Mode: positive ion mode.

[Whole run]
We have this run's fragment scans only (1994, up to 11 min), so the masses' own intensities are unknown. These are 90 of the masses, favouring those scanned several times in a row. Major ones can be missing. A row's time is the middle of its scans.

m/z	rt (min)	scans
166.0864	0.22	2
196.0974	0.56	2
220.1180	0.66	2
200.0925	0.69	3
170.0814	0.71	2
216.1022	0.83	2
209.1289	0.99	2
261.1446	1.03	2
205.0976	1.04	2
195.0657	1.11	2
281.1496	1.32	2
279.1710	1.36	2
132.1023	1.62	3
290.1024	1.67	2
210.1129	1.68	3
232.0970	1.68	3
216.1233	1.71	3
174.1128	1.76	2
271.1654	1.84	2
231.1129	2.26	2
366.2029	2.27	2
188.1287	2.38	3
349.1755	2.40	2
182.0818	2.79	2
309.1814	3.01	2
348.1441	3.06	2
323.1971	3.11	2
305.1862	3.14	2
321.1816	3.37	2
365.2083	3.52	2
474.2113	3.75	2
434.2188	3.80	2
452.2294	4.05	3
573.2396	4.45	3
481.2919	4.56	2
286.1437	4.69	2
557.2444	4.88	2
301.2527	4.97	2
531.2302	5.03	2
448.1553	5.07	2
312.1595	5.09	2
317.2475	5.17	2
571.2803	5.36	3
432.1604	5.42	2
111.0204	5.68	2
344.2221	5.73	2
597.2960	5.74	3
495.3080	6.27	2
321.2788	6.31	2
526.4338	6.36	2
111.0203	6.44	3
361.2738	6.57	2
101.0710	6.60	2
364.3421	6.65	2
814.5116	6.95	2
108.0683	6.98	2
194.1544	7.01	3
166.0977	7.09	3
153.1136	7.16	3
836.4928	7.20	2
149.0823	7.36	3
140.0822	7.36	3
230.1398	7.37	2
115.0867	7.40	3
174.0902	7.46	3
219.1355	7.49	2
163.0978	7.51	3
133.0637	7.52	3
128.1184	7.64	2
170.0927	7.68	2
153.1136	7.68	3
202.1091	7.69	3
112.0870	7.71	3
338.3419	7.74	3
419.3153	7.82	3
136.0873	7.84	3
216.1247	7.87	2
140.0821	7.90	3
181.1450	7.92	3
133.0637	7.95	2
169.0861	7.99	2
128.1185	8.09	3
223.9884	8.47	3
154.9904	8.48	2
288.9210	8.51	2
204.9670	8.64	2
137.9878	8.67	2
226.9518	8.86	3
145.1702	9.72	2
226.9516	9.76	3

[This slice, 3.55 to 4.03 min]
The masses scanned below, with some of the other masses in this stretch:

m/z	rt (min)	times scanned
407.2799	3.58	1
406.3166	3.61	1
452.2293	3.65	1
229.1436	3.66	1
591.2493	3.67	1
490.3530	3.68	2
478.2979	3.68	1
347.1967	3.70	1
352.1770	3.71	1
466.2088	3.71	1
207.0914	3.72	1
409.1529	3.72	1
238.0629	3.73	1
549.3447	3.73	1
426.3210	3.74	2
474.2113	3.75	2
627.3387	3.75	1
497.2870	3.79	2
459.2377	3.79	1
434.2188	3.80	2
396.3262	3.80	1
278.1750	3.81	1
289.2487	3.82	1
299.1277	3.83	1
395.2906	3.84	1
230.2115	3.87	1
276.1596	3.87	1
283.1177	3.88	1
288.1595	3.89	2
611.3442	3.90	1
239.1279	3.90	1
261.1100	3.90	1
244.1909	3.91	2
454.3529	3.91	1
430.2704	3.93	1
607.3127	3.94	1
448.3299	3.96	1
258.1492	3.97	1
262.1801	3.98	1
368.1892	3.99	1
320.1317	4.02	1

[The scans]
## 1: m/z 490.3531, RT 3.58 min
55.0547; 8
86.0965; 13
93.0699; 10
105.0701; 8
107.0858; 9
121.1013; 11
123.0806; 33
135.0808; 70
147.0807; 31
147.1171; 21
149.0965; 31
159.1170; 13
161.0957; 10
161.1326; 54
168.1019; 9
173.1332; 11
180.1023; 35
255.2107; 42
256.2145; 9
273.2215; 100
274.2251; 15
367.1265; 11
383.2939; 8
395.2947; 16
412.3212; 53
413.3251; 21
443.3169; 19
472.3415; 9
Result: Ion formula C29H48NO5+; adduct and structure open. (p = 0.97).
Peaks:
- 472.3415 C29H46NO4+ (H2O lost)
- 443.3169 C28H43O4+ (CH5NO lost)
- 412.3212 C27H42NO2+ (C2H6O3 lost)
- 395.2947 C27H39O2+
- 383.2939 C26H39O2+
- 273.2215 C19H29O+
- 255.2107 C19H27+
- 180.1023 C10H14NO2+
- 173.1332 C13H17+
- 168.1019 C9H14NO2+
- 161.1326 C12H17+
- 161.0957 C11H13O+
- 159.1170 C12H15+
- 149.0965 C10H13O+
- 147.1171 C11H15+
- 147.0807 C10H11O+
- 135.0808 C9H11O+
- 123.0806 C8H11O+
- 121.1013 C9H13+
- 107.0858 C8H11+
- 105.0701 C8H9+
- 93.0699 C7H9+
- 86.0965 C5H12N+
- 55.0547 C4H7+

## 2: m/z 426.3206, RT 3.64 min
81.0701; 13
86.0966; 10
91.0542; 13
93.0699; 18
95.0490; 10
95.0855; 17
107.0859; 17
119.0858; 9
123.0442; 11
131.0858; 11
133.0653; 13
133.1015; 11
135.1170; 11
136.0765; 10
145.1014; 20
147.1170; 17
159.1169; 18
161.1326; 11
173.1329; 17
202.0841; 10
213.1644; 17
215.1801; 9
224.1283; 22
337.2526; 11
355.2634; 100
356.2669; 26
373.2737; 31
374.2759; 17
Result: Ion formula probably C24H44NO5+. (p = 0.86).
Peaks:
- 373.2737 C24H37O3+ (2 H2O + NH3 lost)
- 355.2634 C24H35O2+
- 337.2526 C24H33O+
- 224.1283 C12H18NO3+
- 215.1801 C16H23+
- 213.1644 C16H21+
- 173.1329 C13H17+
- 161.1326 C12H17+
- 159.1169 C12H15+
- 147.1170 C11H15+
- 145.1014 C11H13+
- 135.1170 C10H15+
- 133.1015 C10H13+
- 133.0653 C9H9O+
- 131.0858 C10H11+
- 123.0442 C7H7O2+
- 119.0858 C9H11+
- 107.0859 C8H11+
- 95.0855 C7H11+
- 95.0490 C6H7O+
- 93.0699 C7H9+
- 91.0542 C7H7+
- 81.0701 C6H9+

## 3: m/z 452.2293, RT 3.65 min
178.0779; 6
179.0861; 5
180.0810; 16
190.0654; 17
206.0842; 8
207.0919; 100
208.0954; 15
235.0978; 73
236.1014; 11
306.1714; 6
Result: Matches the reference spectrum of Valeryl-4-hydroxyvalsartan. Formula C24H29N5O4, ion [M+H]+, structure CC(O)CCC(=O)N(Cc1ccc(-c2ccccc2-c2nn[nH]n2)cc1)C(C(=O)O)C(C)C.
Peaks:
- 306.1714 C18H20N5+
- 207.0919 C14H11N2+
- 190.0654 C14H8N+
- 180.0810 C13H10N+
- 179.0861 C14H11+

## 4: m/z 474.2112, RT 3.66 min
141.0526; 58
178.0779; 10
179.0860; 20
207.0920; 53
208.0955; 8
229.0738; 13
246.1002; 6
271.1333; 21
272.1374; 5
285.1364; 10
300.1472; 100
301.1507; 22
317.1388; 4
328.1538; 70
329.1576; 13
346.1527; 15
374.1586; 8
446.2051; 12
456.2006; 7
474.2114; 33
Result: [M+Na]+ of C24H29N5O4, probably Valeryl-4-hydroxyvalsartan, CC(O)CCC(=O)N(Cc1ccc(-c2ccccc2-c2nn[nH]n2)cc1)C(C(=O)O)C(C)C. (p = 0.73). Class: Carboxylic acids and derivatives.
Chance of each structure for C24H29N5O4 [M+Na]+:
- 0.73 Valeryl-4-hydroxyvalsartan, CC(O)CCC(=O)N(Cc1ccc(-c2ccccc2-c2nn[nH]n2)cc1)C(C(=O)O)C(C)C
- 0.27 other
Peaks:
- 474.2114 precursor
- 456.2006 C24H27N5NaO3+ (H2O lost)
- 374.1586 C19H21N5NaO2+
- 328.1538 C18H19N5Na+
- 300.1472 C18H19N3Na+
- 285.1364 C18H18N2Na+
- 271.1333 C17H19O3+
- 246.1002 C14H13N3Na+
- 229.0738 C14H10N2Na+
- 207.0920 C14H11N2+
- 179.0860 C14H11+
- 178.0779 C14H10+•
- 141.0526 C5H10NaO3+

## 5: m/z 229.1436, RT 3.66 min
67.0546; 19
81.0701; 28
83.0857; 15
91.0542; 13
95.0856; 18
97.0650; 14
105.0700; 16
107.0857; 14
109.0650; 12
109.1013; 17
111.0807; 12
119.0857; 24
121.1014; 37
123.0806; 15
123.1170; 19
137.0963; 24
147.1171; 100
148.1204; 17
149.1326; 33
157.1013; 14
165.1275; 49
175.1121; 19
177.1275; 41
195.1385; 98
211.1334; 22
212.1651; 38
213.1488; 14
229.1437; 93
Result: Formula only (level 4): ion C12H21O4+; adduct uncertain.
Peaks:
- 229.1437 precursor
- 211.1334 C12H19O3+ (H2O lost)
- 175.1121 C12H15O+ (3 H2O lost)
- 165.1275 C11H17O+ (CH2O2 + H2O lost)
- 157.1013 C12H13+
- 149.1326 C11H17+ (CH4O4 lost)
- 147.1171 C11H15+
- 137.0963 C9H13O+ (C3H8O3 lost)
- 123.1170 C9H15+
- 123.0806 C8H11O+
- 121.1014 C9H13+
- 119.0857 C9H11+
- 111.0807 C7H11O+
- 109.1013 C8H13+
- 109.0650 C7H9O+
- 107.0857 C8H11+
- 105.0700 C8H9+
- 97.0650 C6H9O+
- 95.0856 C7H11+
- 91.0542 C7H7+
- 83.0857 C6H11+
- 81.0701 C6H9+
- 67.0546 C5H7+

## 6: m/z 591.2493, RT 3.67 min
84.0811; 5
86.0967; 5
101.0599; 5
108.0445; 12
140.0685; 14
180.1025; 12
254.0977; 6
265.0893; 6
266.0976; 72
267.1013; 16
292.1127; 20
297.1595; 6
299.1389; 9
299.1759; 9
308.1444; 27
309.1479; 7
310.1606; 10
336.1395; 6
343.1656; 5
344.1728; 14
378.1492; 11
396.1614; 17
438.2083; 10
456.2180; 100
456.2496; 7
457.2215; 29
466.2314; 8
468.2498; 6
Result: Likely formula C33H35FN2O7 ([M+H]+, ion C33H36FN2O7+). (p = 0.96).
Peaks:
- 344.1728 C19H24N2O4+•
- 299.1389 C17H19N2O3+
- 297.1595 C18H21N2O2+
- 108.0445 C6H6NO+
- 101.0599 C5H9O2+
- 86.0967 C5H12N+
- 84.0811 C5H10N+

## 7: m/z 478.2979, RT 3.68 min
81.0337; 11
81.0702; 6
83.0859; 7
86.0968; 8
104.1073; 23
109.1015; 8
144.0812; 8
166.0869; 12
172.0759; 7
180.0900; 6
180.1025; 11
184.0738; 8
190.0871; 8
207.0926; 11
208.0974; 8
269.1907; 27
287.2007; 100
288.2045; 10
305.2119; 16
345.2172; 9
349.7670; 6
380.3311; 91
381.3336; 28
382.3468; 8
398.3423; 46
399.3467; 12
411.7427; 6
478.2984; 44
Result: Ion formula probably C27H44NO4S+. (p = 0.57).
Peaks:
- 478.2984 precursor
- 398.3423 C27H44NO+ (SO3 lost)
- 382.3468 C27H44N+ (O4S lost)
- 380.3311 C27H42N+ (H2O4S lost)
- 305.2119 C19H29O3+
- 287.2007 C19H27O2+
- 269.1907 C19H25O+
- 208.0974 C11H14NO3+
- 190.0871 C11H12NO2+
- 180.1025 C10H14NO2+
- 172.0759 C11H10NO+
- 166.0869 C9H12NO2+
- 144.0812 C10H10N+
- 109.1015 C8H13+
- 104.1073 C5H14NO+
- 86.0968 C5H12N+
- 83.0859 C6H11+
- 81.0702 C6H9+
- 81.0337 C5H5O+

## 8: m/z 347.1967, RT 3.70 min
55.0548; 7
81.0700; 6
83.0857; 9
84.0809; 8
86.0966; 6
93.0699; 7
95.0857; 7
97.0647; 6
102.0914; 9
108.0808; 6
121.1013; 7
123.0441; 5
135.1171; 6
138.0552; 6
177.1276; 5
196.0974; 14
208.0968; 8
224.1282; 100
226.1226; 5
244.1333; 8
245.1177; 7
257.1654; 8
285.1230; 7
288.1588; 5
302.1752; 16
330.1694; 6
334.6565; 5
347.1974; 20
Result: Likely formula C19H26N2O4 ([M+H]+, ion C19H27N2O4+). (p = 0.80).
Peaks:
- 347.1974 precursor
- 330.1694 C19H24NO4+ (NH3 lost)
- 302.1752 C18H24NO3+ (CH3NO lost)
- 288.1588 C17H22NO3+ (C2H5NO lost)
- 285.1230 C16H17N2O3+
- 257.1654 C16H21N2O+ (C3H6O3 lost)
- 245.1177 C15H17O3+
- 244.1333 C15H18NO2+
- 226.1226 C15H16NO+
- 224.1282 C12H18NO3+
- 208.0968 C11H14NO3+
- 196.0974 C10H14NO3+
- 177.1276 C12H17O+
- 138.0552 C7H8NO2+
- 135.1171 C10H15+
- 123.0441 C7H7O2+
- 121.1013 C9H13+
- 108.0808 C7H10N+
- 102.0914 C5H12NO+
- 97.0647 C6H9O+
- 95.0857 C7H11+
- 93.0699 C7H9+
- 86.0966 C5H12N+
- 84.0809 C5H10N+
- 83.0857 C6H11+
- 81.0700 C6H9+
- 55.0548 C4H7+

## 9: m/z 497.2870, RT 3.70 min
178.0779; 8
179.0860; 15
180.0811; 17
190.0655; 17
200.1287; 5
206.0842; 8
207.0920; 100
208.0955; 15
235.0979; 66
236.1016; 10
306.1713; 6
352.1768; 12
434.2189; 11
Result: Likely formula C26H33N5O4 ([M+NH4]+, ion C26H37N6O4+). (p = 0.81).
Peaks:
- 434.2189 C24H28N5O3+
- 352.1768 C19H22N5O2+
- 235.0979 C14H11N4+
- 207.0920 C14H11N2+
- 200.1287 C10H18NO3+
- 190.0655 C14H8N+
- 180.0811 C13H10N+
- 179.0860 C14H11+

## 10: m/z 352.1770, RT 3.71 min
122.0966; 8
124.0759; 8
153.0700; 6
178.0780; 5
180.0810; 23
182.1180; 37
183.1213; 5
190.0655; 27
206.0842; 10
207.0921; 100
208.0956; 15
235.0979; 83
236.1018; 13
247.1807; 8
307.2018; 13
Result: [M+H]+ of C19H21N5O2; best candidate, uncertain: CC(C)C(NCc1ccc(-c2ccccc2-c2nn[nH]n2)cc1)C(=O)O. (p = 0.60).
Chance of each structure for C19H21N5O2 [M+H]+:
- 0.60 CC(C)C(NCc1ccc(-c2ccccc2-c2nn[nH]n2)cc1)C(=O)O
- 0.40 other
Peaks:
- 235.0979 C14H11N4+
- 207.0921 C14H11N2+
- 190.0655 C14H8N+
- 182.1180 C10H16NO2+
- 180.0810 C13H10N+
- 153.0700 C12H9+
- 124.0759 C7H10NO+
- 122.0966 C8H12N+

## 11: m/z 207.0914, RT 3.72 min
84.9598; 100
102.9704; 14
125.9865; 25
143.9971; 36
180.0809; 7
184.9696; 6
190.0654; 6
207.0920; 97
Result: Likely calcium adduct ion: CaC8H15N4+. (p = 0.71)

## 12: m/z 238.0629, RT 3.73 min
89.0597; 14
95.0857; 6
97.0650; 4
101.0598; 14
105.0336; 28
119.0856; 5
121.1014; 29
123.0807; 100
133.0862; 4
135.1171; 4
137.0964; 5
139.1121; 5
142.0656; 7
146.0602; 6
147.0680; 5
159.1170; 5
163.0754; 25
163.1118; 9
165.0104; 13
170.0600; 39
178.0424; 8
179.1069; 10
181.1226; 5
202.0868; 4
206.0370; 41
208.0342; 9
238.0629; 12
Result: Ion formula probably C12H13ClNO2+. (p = 0.53).
Peaks:
- 238.0629 precursor
- 206.0370 C11H9ClNO+ (CH4O lost)
- 202.0868 C12H12NO2+ (HCl lost)
- 178.0424 C10H9ClN+ (C2H4O2 lost)
- 170.0600 C11H8NO+
- 165.0104 C9H6ClO+ (C3H7NO lost)
- 163.0754 C10H11O2+ (C2H2ClN lost)
- 146.0602 C9H8NO+ (C3H5ClO lost)
- 142.0656 C10H8N+ (C2H5ClO2 lost)
- 137.0964 C9H13O+
- 123.0807 C8H11O+
- 121.1014 C9H13+
- 119.0856 C9H11+
- 105.0336 C7H5O+
- 101.0598 C5H9O2+
- 97.0650 C6H9O+
- 95.0857 C7H11+

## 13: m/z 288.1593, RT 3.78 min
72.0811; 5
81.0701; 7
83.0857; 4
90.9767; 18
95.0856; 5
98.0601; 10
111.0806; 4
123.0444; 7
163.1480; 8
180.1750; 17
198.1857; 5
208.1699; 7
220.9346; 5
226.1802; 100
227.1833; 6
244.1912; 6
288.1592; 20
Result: Ion formula probably C17H22NO3+. Some main peaks are unassigned, so the spectrum may be mixed.

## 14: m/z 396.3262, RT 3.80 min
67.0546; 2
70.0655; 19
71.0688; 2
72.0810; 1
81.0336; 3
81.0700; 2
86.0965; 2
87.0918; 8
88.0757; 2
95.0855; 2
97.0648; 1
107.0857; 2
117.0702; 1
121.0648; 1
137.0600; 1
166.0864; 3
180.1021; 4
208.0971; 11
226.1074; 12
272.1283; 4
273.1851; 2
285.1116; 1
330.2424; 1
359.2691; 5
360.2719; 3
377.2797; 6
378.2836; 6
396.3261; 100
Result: Ion formula probably C27H42NO+.

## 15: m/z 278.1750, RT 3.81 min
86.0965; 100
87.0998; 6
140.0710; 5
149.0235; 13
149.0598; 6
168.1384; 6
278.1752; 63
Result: [M+H]+ of C16H23NO3, probably O=C(CCCCc1ccc(O)c(O)c1)N1CCCCC1. (p = 0.77).
Chance of each structure for C16H23NO3 [M+H]+:
- 0.77 O=C(CCCCc1ccc(O)c(O)c1)N1CCCCC1
- 0.23 other
Peaks:
- 278.1752 precursor
- 168.1384 C10H18NO+
- 149.0598 C9H9O2+
- 149.0235 C8H5O3+
- 140.0710 C7H10NO2+
- 86.0965 C5H12N+

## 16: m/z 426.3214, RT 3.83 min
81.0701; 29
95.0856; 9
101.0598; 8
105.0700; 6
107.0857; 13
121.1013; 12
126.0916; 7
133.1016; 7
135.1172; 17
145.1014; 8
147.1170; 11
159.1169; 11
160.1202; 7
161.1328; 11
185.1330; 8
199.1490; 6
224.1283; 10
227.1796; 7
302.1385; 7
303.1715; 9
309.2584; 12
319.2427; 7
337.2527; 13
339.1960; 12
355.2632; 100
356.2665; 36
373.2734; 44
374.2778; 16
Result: [M+NH4]+ of C24H40O5: cholic acid, CC(CCC(=O)O)C1CCC2C3C(O)CC4CC(O)CCC4(C)C3CC(O)C12C, or an isomer much like it. (p = 0.95).
Chance of each structure for C24H40O5 [M+NH4]+:
- 0.44 cholic acid, CC(CCC(=O)O)C1CCC2C3C(O)CC4CC(O)CCC4(C)C3CC(O)C12C
- 0.10 Muricholic acid, CC(CCC(=O)O)C1CCC2C3C(O)C(O)C4CC(O)CCC4(C)C3CCC12C
- 0.07 CC(CCC(=O)O)C1C(O)CC2C3C(O)CC4CCCCC4(C)C3CC(O)C21C
- 0.05 CC(CCC(=O)O)C1CC(O)C2C3CCC4CC(O)CCC4(C)C3C(O)CC12C
- 0.04 1,3,12-Trihydroxycholan-24-oic acid, CC(CCC(=O)O)C1CCC2C3CCC4CC(O)CC(O)C4(C)C3CC(O)C12C
- 0.30 other
Peaks:
- 373.2734 C24H37O3+ (2 H2O + NH3 lost)
- 355.2632 C24H35O2+
- 337.2527 C24H33O+
- 309.2584 C23H33+
- 227.1796 C17H23+
- 224.1283 C12H18NO3+
- 199.1490 C15H19+
- 185.1330 C14H17+
- 161.1328 C12H17+
- 159.1169 C12H15+
- 147.1170 C11H15+
- 145.1014 C11H13+
- 135.1172 C10H15+
- 133.1016 C10H13+
- 121.1013 C9H13+
- 107.0857 C8H11+
- 105.0700 C8H9+
- 101.0598 C5H9O2+
- 95.0856 C7H11+
- 81.0701 C6H9+

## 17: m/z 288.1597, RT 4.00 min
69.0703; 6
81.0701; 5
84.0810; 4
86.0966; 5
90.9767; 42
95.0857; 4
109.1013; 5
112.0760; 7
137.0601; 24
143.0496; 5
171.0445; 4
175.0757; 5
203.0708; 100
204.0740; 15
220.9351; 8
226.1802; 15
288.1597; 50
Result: Ion formula C17H22NO3+; adduct and structure open. (p = 0.99).
Peaks:
- 288.1597 precursor
- 203.0708 C12H11O3+ (C5H11N lost)
- 175.0757 C11H11O2+
- 171.0445 C11H7O2+
- 143.0496 C10H7O+
- 137.0601 C8H9O2+
- 112.0760 C6H10NO+
- 109.1013 C8H13+
- 95.0857 C7H11+
- 86.0966 C5H12N+
- 84.0810 C5H10N+
- 81.0701 C6H9+
- 69.0703 C5H9+

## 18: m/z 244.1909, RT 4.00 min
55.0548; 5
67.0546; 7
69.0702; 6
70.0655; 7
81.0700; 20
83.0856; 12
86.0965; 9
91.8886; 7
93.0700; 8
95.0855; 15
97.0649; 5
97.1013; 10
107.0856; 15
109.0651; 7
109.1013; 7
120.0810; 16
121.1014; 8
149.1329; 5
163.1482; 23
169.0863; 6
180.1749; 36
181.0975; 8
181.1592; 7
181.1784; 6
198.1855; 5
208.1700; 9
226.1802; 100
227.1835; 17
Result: Likely formula C13H25NO3 ([M+H]+, ion C13H26NO3+). (p = 0.95). Class: Fatty Acyls.
Chance of each structure for C13H25NO3 [M+H]+:
- 0.21 13-amino-13-oxotridecanoic acid, NC(=O)CCCCCCCCCCCC(=O)O (in silico)
- 0.79 other
Peaks:
- 226.1802 C13H24NO2+ (H2O lost)
- 208.1700 C13H22NO+ (2 H2O lost)
- 198.1855 C12H24NO+ (CH2O2 lost)
- 181.1592 C12H21O+ (CH5NO2 lost)
- 180.1749 C12H22N+ (CH2O2 + H2O lost)
- 163.1482 C12H19+
- 149.1329 C11H17+
- 121.1014 C9H13+
- 120.0810 C8H10N+
- 109.1013 C8H13+
- 109.0651 C7H9O+
- 107.0856 C8H11+
- 97.1013 C7H13+
- 97.0649 C6H9O+
- 95.0855 C7H11+
- 93.0700 C7H9+
- 86.0965 C5H12N+
- 83.0856 C6H11+
- 81.0700 C6H9+
- 70.0655 C4H8N+
- 69.0702 C5H9+
- 67.0546 C5H7+
- 55.0548 C4H7+

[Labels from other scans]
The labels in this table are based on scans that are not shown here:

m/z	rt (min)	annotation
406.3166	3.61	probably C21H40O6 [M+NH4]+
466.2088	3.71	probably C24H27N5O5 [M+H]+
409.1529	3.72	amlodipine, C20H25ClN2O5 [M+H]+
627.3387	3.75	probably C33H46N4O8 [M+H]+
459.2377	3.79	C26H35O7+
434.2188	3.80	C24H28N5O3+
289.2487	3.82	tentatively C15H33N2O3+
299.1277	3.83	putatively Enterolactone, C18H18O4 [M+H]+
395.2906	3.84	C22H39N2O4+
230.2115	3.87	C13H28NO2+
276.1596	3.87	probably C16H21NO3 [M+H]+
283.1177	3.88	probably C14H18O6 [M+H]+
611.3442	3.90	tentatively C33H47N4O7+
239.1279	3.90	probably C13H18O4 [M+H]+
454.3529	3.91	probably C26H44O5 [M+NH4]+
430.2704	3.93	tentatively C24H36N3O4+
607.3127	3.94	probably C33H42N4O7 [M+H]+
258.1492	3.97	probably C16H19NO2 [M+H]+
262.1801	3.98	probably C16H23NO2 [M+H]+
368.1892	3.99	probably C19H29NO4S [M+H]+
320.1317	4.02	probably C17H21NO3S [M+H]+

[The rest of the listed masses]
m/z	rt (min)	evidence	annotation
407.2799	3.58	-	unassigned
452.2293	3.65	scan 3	putatively Valeryl-4-hydroxyvalsartan, C24H29N5O4 [M+H]+
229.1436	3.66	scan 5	C12H21O4+
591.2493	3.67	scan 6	probably C33H35FN2O7 [M+H]+
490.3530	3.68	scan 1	C29H48NO5+
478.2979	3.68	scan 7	tentatively C27H44NO4S+
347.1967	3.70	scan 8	probably C19H26N2O4 [M+H]+
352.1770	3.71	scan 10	tentatively CC(C)C(NCc1ccc(-c2ccccc2-c2nn[nH]n2)cc1)C(=O)O, C19H21N5O2 [M+H]+
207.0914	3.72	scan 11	probably a calcium adduct ion
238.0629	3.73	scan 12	tentatively C12H13ClNO2+
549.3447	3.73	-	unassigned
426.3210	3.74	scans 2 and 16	cholic acid or an isomer, C24H40O5 [M+NH4]+
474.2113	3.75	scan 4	likely Valeryl-4-hydroxyvalsartan, C24H29N5O4 [M+Na]+
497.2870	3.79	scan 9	probably C26H33N5O4 [M+NH4]+
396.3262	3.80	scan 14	tentatively C27H42NO+
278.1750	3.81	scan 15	likely O=C(CCCCc1ccc(O)c(O)c1)N1CCCCC1, C16H23NO3 [M+H]+
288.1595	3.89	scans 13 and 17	tentatively C17H22NO3+ (the spectrum may be mixed)
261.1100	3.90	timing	probably [M+Na]+ of the molecule that gives 239.1279 (C13H18O4)
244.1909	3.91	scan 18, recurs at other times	probably C13H25NO3 [M+H]+ (perhaps background, or a peak's tail)
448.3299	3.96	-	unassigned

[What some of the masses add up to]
- At 3.90 min, 2 masses probably come from one molecule, C13H18O4: 239.1279 [M+H]+ and 261.1100 [M+Na]+.